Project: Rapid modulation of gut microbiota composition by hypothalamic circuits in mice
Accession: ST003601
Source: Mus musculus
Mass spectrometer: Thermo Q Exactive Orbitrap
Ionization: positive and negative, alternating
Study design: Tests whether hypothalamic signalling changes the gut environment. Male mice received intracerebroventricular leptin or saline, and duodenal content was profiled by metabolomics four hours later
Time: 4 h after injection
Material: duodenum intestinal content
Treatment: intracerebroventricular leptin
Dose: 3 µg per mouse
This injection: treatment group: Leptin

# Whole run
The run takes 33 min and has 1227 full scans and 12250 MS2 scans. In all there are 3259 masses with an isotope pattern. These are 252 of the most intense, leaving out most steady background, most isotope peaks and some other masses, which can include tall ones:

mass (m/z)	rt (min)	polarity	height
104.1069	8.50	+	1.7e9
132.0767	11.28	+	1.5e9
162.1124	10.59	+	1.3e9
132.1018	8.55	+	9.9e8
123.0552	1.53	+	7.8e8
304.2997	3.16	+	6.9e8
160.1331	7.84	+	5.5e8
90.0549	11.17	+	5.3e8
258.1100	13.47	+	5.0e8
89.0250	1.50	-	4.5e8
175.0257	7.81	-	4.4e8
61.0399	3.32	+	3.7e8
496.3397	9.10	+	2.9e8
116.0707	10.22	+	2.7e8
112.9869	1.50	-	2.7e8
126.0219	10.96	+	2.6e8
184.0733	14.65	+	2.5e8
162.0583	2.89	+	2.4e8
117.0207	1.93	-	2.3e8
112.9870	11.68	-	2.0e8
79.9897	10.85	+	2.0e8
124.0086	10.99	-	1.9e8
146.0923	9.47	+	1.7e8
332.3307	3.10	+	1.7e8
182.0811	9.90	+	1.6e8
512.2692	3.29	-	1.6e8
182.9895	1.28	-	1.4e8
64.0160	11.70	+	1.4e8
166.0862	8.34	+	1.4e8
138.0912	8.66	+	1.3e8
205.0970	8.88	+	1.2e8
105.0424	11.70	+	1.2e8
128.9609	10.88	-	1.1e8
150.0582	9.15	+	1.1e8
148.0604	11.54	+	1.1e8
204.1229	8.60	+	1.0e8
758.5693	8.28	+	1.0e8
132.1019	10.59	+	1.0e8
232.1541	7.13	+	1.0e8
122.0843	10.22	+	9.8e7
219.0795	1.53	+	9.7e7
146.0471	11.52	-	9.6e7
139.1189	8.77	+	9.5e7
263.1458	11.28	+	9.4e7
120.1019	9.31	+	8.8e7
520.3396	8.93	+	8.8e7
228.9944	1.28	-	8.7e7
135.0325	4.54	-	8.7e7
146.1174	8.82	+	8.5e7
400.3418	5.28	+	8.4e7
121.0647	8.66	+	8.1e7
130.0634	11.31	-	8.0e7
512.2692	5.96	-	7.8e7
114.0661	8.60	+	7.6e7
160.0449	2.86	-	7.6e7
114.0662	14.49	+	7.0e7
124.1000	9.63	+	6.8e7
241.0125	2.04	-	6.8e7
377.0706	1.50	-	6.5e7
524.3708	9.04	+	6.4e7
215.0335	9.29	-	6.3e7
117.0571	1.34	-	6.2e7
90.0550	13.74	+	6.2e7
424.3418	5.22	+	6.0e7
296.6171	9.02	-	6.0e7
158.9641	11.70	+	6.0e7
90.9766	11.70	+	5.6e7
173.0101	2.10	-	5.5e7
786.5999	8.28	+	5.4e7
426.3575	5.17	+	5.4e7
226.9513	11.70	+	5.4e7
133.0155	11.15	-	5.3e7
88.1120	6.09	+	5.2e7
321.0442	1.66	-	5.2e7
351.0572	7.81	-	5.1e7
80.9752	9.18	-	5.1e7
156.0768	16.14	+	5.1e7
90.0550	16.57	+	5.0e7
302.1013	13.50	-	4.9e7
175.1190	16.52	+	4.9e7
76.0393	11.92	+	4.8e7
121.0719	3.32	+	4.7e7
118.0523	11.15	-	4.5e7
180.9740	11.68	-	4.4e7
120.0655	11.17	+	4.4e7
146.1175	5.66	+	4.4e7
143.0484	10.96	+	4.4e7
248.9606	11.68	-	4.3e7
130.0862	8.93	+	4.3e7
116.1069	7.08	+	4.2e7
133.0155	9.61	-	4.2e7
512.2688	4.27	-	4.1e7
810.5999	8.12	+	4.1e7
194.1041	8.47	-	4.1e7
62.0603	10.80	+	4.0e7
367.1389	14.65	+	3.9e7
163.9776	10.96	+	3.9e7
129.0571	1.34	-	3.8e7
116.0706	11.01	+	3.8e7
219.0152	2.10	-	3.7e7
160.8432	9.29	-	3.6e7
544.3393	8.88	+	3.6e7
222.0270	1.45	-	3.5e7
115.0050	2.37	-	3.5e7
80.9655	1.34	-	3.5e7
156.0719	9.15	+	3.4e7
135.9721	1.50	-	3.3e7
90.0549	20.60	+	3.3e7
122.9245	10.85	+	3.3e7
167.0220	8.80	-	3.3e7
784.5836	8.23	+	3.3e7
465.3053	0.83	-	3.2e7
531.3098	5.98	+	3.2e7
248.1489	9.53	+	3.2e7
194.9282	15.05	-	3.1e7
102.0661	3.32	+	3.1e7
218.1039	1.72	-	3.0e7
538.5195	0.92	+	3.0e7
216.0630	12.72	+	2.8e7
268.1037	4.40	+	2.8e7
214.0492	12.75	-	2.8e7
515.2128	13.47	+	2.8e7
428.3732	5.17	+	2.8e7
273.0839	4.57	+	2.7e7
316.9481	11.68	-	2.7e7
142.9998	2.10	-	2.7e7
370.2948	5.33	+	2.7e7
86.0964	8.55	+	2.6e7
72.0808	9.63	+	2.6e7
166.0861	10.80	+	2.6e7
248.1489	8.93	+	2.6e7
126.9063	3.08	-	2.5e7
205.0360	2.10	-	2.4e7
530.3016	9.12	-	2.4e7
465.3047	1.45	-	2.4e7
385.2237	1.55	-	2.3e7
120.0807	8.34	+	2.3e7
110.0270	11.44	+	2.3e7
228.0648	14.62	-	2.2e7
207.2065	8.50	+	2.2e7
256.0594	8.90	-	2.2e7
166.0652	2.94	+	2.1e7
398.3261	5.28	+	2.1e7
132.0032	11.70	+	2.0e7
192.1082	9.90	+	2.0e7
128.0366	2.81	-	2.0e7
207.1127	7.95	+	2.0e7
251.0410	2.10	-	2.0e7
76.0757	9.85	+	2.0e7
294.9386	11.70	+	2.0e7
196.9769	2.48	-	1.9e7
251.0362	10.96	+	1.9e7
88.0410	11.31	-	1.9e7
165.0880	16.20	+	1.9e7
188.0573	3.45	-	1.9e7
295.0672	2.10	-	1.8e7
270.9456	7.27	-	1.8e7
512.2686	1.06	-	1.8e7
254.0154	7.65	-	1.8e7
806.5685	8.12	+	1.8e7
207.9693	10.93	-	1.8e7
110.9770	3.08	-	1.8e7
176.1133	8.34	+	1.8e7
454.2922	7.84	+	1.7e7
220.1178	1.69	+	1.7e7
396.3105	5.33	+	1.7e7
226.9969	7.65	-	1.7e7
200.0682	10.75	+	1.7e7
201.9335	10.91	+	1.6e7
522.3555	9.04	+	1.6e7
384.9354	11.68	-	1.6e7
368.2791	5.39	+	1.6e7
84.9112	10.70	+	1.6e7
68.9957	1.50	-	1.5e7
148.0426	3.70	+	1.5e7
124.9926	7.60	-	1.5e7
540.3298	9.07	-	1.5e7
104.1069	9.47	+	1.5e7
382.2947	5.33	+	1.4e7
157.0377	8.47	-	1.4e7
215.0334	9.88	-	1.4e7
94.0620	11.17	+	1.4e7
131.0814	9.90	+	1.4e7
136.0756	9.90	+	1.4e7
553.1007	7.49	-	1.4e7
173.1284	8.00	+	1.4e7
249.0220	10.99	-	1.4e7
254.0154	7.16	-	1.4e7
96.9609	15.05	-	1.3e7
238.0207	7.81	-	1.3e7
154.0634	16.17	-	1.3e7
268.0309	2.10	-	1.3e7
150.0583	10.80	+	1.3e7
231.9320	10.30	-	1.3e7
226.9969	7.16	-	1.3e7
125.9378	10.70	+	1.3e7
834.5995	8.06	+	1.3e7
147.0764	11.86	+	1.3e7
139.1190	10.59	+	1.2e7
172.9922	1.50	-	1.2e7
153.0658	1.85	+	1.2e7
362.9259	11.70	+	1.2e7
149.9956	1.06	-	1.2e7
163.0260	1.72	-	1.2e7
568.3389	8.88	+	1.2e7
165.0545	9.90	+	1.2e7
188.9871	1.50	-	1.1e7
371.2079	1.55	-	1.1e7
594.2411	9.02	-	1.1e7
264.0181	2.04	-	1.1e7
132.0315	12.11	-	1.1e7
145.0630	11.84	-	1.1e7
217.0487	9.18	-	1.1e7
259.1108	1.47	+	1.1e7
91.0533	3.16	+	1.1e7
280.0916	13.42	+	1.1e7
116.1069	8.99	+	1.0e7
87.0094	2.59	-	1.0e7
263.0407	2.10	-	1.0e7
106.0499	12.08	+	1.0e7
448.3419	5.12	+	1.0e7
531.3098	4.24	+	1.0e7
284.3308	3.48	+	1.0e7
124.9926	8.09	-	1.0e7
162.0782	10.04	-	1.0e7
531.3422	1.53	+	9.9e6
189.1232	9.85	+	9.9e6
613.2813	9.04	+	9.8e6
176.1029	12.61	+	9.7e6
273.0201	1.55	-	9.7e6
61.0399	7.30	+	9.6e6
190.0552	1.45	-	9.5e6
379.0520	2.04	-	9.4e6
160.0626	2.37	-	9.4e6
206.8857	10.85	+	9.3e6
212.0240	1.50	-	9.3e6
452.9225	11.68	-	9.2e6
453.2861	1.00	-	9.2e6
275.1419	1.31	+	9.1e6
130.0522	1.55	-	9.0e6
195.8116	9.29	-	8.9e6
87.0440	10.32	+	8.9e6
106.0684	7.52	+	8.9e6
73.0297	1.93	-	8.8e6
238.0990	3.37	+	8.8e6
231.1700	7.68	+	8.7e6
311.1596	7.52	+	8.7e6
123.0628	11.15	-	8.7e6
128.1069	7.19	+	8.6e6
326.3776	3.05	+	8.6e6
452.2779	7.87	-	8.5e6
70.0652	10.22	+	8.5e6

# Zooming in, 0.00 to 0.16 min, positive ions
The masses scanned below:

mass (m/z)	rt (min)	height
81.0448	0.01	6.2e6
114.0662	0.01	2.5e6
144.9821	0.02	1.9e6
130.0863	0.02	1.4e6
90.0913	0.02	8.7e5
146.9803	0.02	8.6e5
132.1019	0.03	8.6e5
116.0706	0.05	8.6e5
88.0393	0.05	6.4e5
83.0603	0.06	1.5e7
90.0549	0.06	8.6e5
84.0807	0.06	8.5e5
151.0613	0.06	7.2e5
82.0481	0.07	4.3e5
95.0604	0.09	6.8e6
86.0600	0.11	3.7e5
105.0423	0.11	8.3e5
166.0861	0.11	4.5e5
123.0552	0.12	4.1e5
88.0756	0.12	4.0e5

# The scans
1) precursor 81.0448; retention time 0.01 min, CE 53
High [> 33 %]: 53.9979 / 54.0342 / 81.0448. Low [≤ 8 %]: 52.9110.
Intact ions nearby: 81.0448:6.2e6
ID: Ion C4H5N2+, likely [M+H]+ of C4H4N2; structure open.
Candidates for C4H4N2 [M+H]+, with the chance of each: Pyrimidine, c1cncnc1 41% | Pyrazine, c1cnccn1 25% | Pyridazine, c1ccnnc1 10% | something else 24%
Peak formulas, by exact mass: 81.0448 precursor | 54.0342 C3H4N+

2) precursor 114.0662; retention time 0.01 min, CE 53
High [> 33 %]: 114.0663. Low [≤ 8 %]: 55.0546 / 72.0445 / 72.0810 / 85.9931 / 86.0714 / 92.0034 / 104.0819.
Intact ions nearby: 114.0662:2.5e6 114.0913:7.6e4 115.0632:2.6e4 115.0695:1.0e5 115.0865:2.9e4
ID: Composition C4H8N3O+; not identified further.

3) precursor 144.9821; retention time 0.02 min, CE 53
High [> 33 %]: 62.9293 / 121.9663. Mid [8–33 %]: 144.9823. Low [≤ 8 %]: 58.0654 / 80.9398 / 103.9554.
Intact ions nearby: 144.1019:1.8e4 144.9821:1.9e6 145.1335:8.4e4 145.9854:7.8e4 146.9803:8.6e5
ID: Reads as inorganic or metal-containing ion.

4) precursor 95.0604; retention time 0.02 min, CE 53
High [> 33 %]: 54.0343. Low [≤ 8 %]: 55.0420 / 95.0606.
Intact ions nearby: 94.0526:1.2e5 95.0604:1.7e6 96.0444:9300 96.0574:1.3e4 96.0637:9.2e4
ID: Composition C5H7N2+; not identified further.
Peak formulas, by exact mass: 95.0606 precursor | 54.0343 C3H4N+

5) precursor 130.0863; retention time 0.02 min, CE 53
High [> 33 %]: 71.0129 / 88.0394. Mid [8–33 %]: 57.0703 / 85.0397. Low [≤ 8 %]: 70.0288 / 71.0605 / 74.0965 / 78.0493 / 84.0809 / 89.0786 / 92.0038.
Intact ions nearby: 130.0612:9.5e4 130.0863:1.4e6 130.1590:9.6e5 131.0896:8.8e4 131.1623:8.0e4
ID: Ion C6H12NO2+, likely [M+H]+ of C6H11NO2; structure open.
Candidates for C6H11NO2 [M+H]+, with the chance of each: CC(C)NC(=O)C=CO (in silico) 9% | 3-propoxyprop-2-enamide, CCCOC=CC(N)=O 3% | 3-hydroxy-N-propylprop-2-enamide, CCCNC(=O)C=CO 3% | something else 85%
Peak formulas, by exact mass: 88.0394 C3H6NO2+ | 74.0965 C4H12N+ | 71.0129 C3H3O2+ | 70.0288 C3H4NO+ | 57.0703 C4H9+

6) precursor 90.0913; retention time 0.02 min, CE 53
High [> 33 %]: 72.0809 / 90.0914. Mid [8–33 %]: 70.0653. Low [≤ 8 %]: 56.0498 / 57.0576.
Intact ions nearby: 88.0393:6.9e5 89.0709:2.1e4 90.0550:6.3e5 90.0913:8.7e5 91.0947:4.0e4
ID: [M+H]+ of C4H11NO, probably Dimethylethanolamine, CN(C)CCO. Likely class: Organonitrogen compounds.
Candidates for C4H11NO [M+H]+, with the chance of each: Dimethylethanolamine, CN(C)CCO 77% | something else 23%
Peak formulas, by exact mass: 90.0914 precursor | 72.0809 C4H10N+

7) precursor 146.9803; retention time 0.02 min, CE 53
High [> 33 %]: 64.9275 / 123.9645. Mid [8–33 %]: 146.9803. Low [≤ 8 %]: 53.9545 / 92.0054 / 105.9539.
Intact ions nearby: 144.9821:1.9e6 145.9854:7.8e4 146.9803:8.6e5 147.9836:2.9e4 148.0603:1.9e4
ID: Reads as inorganic or metal-containing ion.

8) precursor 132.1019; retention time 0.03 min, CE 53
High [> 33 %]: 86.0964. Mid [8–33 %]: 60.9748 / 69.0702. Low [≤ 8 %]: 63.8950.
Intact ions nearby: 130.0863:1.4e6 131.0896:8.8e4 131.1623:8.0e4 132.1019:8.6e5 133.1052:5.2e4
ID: Ion C6H14NO2+, likely [M+H]+ of C6H13NO2; structure open. Likely class: Carboxylic acids and derivatives.
Candidates for C6H13NO2 [M+H]+, with the chance of each: Leucine, CC(C)CC(N)C(=O)O 34% | Isoleucine, CCC(C)C(N)C(=O)O 12% | Norleucine, CCCCC(N)C(=O)O 8% | something else 46%
Peak formulas, by exact mass: 86.0964 C5H12N+ | 69.0702 C5H9+

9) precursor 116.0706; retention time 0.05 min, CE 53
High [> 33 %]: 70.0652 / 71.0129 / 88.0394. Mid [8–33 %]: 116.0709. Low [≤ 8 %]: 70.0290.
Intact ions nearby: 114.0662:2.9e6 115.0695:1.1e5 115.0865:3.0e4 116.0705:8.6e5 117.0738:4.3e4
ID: Ion C5H10NO2+, likely [M+H]+ of C5H9NO2; structure open.
Peak formulas, by exact mass: 116.0709 precursor | 88.0394 C3H6NO2+ | 71.0129 C3H3O2+ | 70.0652 C4H8N+

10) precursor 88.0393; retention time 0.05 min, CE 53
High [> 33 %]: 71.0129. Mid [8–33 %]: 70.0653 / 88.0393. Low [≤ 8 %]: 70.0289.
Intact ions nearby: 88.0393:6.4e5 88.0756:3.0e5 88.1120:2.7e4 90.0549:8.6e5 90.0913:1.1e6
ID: Composition C3H6NO2+; not identified further.
Peak formulas, by exact mass: 88.0393 precursor | 71.0129 C3H3O2+ | 70.0289 C3H4NO+

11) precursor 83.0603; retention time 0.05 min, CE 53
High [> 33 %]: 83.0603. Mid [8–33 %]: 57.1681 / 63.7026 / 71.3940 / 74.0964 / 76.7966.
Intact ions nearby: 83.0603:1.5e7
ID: Composition C4H7N2+; not identified further. This scan alone may not settle the call.

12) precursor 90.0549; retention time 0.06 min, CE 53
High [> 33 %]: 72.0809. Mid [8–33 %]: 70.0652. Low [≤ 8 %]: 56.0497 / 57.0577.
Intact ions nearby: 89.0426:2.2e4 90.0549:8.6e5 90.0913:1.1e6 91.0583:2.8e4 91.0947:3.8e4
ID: Composition C3H8NO2+; not identified further. Some main peaks are unassigned, so the spectrum may be mixed. The spectrum may be mixed.

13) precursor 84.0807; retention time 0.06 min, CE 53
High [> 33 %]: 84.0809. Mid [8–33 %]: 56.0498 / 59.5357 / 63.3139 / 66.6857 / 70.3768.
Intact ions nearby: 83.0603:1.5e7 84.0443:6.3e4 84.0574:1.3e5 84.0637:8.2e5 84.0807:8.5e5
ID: Composition C5H10N+; not identified further. This scan alone may not settle the call. The spectrum may be mixed.

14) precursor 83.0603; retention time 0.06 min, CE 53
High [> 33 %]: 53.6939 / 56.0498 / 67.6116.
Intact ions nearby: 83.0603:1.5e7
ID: Composition C4H7N2+; not identified further. This scan alone may not settle the call.
Candidates for C4H6N2 [M+H]+, with the chance of each: Fomepizole, Cc1cn[nH]c1 24% | 2-(aziridin-1-yl)acetonitrile, N#CCN1CC1 4% | 4-methylimidazole, Cc1cnc[nH]1 3% | 2-aminobut-3-enenitrile, C=CC(N)C#N 3% | something else 66%
Peak formulas, by exact mass: 56.0498 C3H6N+

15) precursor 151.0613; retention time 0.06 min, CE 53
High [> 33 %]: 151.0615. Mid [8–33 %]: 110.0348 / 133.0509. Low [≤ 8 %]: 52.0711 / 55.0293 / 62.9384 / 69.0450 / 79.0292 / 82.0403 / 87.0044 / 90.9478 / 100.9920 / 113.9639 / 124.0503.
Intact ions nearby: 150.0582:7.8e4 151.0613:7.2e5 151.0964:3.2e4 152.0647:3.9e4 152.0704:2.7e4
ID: Composition C6H7N4O+; not identified further.
Peak formulas, by exact mass: 151.0615 precursor | 133.0509 C6H5N4+ | 124.0503 C5H6N3O+ | 110.0348 C4H4N3O+ | 82.0403 C3H4N3+ | 79.0292 C4H3N2+ | 69.0450 C3H5N2+ | 55.0293 C2H3N2+

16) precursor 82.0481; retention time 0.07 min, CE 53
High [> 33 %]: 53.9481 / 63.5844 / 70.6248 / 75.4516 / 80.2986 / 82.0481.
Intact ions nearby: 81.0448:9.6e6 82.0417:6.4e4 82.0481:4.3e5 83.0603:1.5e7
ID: Composition C4H5N2+; not identified further. The selected precursor is its M+1 isotope peak.

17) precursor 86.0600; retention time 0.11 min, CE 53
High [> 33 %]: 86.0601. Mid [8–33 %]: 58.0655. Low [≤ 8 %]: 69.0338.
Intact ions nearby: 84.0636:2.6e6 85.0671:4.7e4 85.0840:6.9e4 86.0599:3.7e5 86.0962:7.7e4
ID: Ion C4H8NO+, likely [M+H]+ of C4H7NO; structure open.
Candidates for C4H7NO [M+H]+, with the chance of each: 2-Pyrrolidinone, OC1=NCCC1 17% | Methacrylamide, C=C(C)C(N)=O 7% | 3-ethylaziridin-2-one, CCC1NC1=O 5% | 3-iminobutan-2-one, CC(=N)C(C)=O 4% | something else 67%
Peak formulas, by exact mass: 86.0601 precursor | 69.0338 C4H5O+ | 58.0655 C3H8N+

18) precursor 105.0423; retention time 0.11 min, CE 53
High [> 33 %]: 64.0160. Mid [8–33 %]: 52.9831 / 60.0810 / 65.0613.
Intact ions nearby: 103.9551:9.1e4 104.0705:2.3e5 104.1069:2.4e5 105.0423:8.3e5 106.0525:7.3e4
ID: Tentative composition C4H6N2Na+.
Peak formulas, by exact mass: 64.0160 C2H3NNa+

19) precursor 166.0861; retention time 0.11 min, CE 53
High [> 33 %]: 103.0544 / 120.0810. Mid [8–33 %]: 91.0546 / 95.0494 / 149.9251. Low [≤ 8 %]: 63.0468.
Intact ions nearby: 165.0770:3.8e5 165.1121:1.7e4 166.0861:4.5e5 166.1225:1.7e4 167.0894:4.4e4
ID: Phenylalanine, NC(Cc1ccccc1)C(=O)O; C9H11NO2, [M+H]+. No standard was run. Likely class: Carboxylic acids and derivatives.
Candidates for C9H11NO2 [M+H]+, with the chance of each: Phenylalanine, NC(Cc1ccccc1)C(=O)O 94% | something else 6%
Peak formulas, by exact mass: 120.0810 C8H10N+ phenylalanine immonium | 103.0544 C8H7+ | 95.0494 C6H7O+ | 91.0546 C7H7+ benzyl/tropylium

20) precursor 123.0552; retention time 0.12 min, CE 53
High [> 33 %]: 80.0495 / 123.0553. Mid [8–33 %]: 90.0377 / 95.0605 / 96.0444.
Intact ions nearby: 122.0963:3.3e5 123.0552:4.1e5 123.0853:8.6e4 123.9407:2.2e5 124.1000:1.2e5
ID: [M+H]+ of C6H6N2O; a weak lead is Nicotinamide, NC(=O)c1cccnc1 or something close to it.
Candidates for C6H6N2O [M+H]+, with the chance of each: Nicotinamide, NC(=O)c1cccnc1 44% | Isonicotinamide, NC(=O)c1ccncc1 4% | something else 52%
Peak formulas, by exact mass: 123.0553 precursor | 96.0444 C5H6NO+ | 95.0605 C5H7N2+ | 80.0495 C5H6N+

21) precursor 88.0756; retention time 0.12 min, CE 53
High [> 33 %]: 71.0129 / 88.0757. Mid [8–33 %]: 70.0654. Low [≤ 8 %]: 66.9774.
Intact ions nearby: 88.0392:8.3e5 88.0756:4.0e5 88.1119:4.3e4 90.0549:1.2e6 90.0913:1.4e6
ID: Ion C4H10NO+, likely [M+H]+ of C4H9NO; structure open. Some main peaks are unassigned, so the spectrum may be mixed. The spectrum may be mixed.

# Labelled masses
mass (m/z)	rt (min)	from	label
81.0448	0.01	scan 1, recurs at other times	probably C4H4N2 [M+H]+ (perhaps background, or a peak's tail)
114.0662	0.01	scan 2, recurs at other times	probably C4H8N3O+ (perhaps background, or a peak's tail)
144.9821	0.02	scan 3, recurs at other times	probably an inorganic or metal-containing ion (perhaps background, or a peak's tail)
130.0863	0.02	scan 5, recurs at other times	probably C6H11NO2 [M+H]+ (perhaps background, or a peak's tail)
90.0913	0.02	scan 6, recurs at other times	likely Dimethylethanolamine, C4H11NO [M+H]+ (perhaps background, or a peak's tail)
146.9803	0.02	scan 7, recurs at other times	probably an inorganic or metal-containing ion (perhaps background, or a peak's tail)
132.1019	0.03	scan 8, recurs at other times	probably C6H13NO2 [M+H]+ (perhaps background, or a peak's tail)
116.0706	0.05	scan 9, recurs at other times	probably C5H9NO2 [M+H]+ (perhaps background, or a peak's tail)
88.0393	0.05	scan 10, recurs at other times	C3H6NO2+ (perhaps background, or a peak's tail)
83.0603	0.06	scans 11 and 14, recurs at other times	probably C4H7N2+ (perhaps background, or a peak's tail)
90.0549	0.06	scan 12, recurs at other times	probably C3H8NO2+ (the spectrum may be mixed) (perhaps background, or a peak's tail)
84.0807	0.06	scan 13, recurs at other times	probably C5H10N+ (the spectrum may be mixed) (perhaps background, or a peak's tail)
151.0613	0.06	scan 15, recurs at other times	C6H7N4O+ (perhaps background, or a peak's tail)
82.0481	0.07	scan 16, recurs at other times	perhaps an isotope peak of C4H5N2+ (perhaps background, or a peak's tail)
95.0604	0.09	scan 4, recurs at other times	C5H7N2+ (perhaps background, or a peak's tail)
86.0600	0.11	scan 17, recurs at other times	probably C4H7NO [M+H]+ (perhaps background, or a peak's tail)
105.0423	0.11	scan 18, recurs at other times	tentatively C4H6N2Na+ (perhaps background, or a peak's tail)
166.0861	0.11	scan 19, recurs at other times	Phenylalanine, C9H11NO2 [M+H]+ (perhaps background, or a peak's tail)
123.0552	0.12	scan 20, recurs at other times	tentatively Nicotinamide or an isomer, C6H6N2O [M+H]+ (perhaps background, or a peak's tail)
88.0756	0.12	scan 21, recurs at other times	probably C4H9NO [M+H]+ (the spectrum may be mixed) (perhaps background, or a peak's tail)